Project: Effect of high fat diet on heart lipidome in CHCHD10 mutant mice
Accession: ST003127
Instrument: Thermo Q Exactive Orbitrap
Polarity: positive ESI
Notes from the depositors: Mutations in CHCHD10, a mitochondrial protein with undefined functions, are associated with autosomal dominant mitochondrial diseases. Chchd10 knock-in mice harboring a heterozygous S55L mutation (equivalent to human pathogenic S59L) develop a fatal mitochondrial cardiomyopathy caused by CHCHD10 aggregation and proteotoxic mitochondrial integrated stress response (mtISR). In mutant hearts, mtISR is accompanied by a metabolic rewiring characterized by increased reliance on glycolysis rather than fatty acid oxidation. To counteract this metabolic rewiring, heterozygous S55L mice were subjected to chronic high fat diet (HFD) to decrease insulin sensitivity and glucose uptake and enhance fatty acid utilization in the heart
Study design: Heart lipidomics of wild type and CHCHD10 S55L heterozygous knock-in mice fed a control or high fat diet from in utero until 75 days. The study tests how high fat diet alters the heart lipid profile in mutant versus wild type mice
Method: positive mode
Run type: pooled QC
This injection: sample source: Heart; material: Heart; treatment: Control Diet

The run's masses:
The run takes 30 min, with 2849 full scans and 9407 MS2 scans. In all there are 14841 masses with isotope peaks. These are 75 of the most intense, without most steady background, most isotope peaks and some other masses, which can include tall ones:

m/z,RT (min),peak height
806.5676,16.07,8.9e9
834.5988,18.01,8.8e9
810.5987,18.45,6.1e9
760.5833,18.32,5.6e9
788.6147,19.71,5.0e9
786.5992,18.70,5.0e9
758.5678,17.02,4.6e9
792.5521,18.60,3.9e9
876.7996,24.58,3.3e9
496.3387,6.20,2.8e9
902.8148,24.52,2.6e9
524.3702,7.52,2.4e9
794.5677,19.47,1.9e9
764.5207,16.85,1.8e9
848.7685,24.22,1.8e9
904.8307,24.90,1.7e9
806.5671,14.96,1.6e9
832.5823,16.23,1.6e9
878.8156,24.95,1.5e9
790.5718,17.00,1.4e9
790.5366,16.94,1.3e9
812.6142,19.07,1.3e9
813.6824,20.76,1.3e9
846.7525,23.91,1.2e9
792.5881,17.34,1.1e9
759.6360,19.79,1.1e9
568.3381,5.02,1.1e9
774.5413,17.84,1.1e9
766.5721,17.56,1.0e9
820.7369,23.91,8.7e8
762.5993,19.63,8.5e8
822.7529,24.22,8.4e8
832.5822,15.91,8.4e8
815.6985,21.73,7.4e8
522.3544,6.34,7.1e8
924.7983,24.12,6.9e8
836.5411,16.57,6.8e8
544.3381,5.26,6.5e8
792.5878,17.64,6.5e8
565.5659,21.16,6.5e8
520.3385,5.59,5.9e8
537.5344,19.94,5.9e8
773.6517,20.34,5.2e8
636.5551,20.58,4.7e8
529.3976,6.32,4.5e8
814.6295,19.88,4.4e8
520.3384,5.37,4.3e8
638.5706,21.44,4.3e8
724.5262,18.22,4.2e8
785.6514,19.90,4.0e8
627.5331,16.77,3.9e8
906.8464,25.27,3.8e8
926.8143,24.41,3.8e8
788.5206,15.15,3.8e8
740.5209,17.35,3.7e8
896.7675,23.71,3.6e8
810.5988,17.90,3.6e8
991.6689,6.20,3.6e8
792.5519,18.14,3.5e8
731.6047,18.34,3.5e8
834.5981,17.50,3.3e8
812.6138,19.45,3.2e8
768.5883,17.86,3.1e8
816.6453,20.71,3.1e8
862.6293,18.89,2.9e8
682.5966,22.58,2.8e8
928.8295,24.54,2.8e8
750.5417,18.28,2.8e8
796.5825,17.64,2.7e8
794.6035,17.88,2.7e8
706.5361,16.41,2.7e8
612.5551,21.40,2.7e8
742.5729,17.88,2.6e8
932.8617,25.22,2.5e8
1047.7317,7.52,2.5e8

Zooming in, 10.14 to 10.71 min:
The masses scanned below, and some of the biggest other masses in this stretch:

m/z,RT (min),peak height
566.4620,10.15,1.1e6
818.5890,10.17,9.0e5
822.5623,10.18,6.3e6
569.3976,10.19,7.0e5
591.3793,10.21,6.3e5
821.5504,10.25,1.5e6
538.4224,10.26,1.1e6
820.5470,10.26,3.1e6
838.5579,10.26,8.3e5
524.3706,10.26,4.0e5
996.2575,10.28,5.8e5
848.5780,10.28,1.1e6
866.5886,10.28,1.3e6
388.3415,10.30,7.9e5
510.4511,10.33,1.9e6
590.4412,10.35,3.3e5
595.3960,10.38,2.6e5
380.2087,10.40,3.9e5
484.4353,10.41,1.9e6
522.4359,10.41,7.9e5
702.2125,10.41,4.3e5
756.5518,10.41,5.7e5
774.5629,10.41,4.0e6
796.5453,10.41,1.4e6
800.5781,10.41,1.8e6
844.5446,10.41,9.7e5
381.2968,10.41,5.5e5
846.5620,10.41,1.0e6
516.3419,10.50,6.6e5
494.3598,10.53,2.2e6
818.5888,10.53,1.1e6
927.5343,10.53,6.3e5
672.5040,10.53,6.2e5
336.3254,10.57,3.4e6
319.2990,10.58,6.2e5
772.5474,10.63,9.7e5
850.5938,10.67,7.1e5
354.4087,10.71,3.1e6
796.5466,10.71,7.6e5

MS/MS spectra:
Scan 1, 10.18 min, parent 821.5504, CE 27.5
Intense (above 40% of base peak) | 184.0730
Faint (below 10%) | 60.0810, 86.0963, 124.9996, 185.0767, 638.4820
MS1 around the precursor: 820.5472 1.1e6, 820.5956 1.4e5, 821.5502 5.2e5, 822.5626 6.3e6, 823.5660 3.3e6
Likely the lipid PC 38:7;O (C46H78NO9P, [M+H]+). What was isolated is the M+1 isotope of that ion.

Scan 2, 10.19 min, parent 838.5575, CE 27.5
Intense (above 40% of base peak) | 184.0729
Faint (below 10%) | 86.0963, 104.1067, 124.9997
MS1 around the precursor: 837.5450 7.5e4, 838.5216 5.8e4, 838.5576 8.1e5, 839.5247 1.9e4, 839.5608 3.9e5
Composition C46H81NO10P+; not identified further. Likely class: Glycerophospholipids.

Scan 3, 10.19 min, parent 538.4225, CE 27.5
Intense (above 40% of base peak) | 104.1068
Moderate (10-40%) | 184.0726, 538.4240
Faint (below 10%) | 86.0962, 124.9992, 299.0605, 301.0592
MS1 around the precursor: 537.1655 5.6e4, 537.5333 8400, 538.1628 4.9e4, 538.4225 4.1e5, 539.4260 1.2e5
Ion C28H61NO6P+, likely [M+H]+ of C28H60NO6P; structure open. Likely class: Glycerophospholipids.

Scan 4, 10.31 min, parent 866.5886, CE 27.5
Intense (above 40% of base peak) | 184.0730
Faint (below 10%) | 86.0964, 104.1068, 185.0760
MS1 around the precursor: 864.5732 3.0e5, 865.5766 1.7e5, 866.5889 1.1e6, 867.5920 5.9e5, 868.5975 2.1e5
A weak lead: PC 40:6;O2, C48H84NO10P, [M+H]+.

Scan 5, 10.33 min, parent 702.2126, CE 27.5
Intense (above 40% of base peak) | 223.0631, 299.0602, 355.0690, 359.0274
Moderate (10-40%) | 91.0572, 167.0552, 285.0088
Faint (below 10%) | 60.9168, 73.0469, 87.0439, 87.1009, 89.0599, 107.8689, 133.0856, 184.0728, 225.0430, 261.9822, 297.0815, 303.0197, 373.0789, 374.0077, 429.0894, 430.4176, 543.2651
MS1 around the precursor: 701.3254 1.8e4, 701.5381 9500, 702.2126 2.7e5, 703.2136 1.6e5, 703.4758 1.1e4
Reads as siloxane background ion.

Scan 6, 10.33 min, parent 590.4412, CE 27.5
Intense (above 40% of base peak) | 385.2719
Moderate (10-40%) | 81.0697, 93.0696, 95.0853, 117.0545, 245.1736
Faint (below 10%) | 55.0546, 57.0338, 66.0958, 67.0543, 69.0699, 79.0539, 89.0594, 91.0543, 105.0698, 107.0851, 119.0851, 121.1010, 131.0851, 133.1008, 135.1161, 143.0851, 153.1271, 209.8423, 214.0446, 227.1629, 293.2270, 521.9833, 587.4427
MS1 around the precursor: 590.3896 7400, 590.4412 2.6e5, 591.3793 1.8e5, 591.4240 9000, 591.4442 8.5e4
Tentative formulas, best first: C35H60NO6+ 0.73. Top candidate: [M+NH4]+ of C35H56O6. Low-mass fragments fit 135.1161 C10H15+, 117.0545 C5H9O3+, 95.0853 C7H11+, 93.0696 C7H9+, 81.0697 C6H9+.

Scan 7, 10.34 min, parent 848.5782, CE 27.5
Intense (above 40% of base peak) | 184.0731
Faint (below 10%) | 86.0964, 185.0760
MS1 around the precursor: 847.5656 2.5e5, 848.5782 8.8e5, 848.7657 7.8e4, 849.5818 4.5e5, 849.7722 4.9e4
Ion formula probably C48H83NO9P+. Likely class: Glycerophospholipids.

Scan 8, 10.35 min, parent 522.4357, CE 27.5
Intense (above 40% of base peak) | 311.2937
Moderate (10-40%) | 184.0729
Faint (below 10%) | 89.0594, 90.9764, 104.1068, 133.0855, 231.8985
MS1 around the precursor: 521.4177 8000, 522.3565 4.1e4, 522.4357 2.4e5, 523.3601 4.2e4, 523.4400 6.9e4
Composition C28H60NO7+; not identified further. This scan alone may not settle the call. Some main peaks are unassigned, so the spectrum may be mixed.

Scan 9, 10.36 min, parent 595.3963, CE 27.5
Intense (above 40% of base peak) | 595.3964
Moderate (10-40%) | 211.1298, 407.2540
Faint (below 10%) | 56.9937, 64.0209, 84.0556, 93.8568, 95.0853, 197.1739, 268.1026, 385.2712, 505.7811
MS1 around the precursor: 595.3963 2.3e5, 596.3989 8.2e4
Low-mass fragments fit 95.0853 C7H11+, 84.0556 C3H6N3+.

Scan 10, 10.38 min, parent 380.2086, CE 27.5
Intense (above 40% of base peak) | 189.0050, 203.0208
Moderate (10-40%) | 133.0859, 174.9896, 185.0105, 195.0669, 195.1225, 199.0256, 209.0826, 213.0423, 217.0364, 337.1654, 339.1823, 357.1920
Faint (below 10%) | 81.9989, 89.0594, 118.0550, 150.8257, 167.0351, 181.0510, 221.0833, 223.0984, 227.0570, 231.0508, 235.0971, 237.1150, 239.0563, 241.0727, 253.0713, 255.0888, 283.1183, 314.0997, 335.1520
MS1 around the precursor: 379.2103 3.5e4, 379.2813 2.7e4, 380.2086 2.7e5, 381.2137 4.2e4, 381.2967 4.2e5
Reads as metal adduct ion.

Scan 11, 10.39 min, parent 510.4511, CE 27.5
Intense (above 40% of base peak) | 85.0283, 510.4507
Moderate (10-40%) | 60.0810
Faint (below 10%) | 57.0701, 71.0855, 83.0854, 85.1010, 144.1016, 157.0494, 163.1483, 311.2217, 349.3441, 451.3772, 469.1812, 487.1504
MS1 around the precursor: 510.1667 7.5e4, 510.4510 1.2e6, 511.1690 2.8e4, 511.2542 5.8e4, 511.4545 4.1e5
Fragments are those of a acylcarnitine. Mass fits CAR 24:1, C31H59NO4, as [M+H]+.

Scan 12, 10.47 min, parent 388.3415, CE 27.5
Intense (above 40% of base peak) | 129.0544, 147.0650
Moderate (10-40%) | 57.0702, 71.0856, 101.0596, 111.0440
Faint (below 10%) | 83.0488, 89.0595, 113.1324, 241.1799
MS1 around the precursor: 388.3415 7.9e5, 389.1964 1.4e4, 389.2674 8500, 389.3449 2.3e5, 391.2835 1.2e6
Composition C22H46NO4+; not identified further. Likely class: Fatty Acyls.

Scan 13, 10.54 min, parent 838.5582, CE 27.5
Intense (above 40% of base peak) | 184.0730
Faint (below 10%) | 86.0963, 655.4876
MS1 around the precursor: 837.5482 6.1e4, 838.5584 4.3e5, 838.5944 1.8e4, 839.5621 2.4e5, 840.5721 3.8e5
Composition C46H81NO10P+; not identified further. Likely class: Glycerophospholipids.

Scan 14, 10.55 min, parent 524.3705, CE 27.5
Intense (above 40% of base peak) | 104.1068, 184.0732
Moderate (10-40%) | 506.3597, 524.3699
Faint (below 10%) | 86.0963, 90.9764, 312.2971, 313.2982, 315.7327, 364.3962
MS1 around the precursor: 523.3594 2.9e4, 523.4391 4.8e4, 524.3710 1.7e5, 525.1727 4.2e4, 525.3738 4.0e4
LPC 18:0, C26H54NO7P, [M+H]+; lysophosphatidylcholine by its class-specific fragments. The spectrum gives chain length, not branching or attachment site.

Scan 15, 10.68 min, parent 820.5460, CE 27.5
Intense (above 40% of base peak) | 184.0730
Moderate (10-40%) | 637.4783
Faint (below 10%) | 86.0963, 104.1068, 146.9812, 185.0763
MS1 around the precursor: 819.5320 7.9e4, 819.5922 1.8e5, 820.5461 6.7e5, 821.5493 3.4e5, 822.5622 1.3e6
Likely the lipid PC 38:7;O (C46H78NO9P, [M+H]+).

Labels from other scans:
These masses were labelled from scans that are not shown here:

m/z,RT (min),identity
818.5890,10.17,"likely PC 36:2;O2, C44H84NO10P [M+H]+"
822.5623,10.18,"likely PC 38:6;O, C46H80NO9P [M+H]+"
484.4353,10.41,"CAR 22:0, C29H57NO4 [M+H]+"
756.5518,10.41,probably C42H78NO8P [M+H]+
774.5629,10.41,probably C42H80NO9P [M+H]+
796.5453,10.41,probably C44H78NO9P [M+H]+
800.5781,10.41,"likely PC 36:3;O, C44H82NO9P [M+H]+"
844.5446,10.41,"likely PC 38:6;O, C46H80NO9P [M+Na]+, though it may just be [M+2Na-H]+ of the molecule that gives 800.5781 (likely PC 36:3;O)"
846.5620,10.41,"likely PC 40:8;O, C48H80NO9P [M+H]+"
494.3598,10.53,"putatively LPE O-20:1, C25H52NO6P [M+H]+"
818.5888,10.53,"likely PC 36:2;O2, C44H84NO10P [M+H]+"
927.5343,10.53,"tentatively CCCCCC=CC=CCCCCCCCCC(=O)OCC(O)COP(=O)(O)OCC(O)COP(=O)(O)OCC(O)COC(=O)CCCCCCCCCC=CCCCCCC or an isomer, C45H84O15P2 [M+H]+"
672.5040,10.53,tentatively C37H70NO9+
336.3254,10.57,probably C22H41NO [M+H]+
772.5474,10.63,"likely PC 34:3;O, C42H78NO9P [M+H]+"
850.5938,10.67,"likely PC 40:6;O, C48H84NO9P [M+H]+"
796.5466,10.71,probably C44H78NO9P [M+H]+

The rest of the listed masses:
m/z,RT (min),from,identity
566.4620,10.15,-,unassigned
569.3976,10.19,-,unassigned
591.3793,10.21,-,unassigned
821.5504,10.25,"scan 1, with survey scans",probably an isotope peak of 820.5470
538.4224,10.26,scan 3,probably C28H60NO6P [M+H]+
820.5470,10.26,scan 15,"likely PC 38:7;O, C46H78NO9P [M+H]+"
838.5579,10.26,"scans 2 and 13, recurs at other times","C46H81NO10P+ (perhaps background, or a peak's tail)"
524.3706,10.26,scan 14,"LPC 18:0, C26H54NO7P [M+H]+"
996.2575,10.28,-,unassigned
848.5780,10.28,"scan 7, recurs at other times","tentatively C48H83NO9P+ (perhaps background, or a peak's tail)"
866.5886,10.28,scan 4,"tentatively PC 40:6;O2, C48H84NO10P [M+H]+"
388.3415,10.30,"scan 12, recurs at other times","C22H46NO4+ (perhaps background, or a peak's tail)"
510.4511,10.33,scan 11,"CAR 24:1, C31H59NO4 [M+H]+"
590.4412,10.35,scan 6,unassigned
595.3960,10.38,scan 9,unassigned
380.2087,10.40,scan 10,probably a metal adduct ion
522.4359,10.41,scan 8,probably C28H60NO7+ (the spectrum may be mixed)
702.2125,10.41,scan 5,probably a siloxane background ion
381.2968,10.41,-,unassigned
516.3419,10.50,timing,probably [M+Na]+ of the molecule that gives 494.3598 (putatively LPE O-20:1)
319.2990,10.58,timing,probably [M+H-NH3]+ of the molecule that gives 336.3254 (C22H41NO)
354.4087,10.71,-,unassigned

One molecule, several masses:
- At 10.53 min, 2 masses probably come from one molecule, putatively LPE O-20:1 (C25H52NO6P): 494.3598 [M+H]+ and 516.3419 [M+Na]+.
- At 10.57 min, 2 masses probably come from one molecule, C22H41NO: 336.3254 [M+H]+ and 319.2990 [M+H-NH3]+.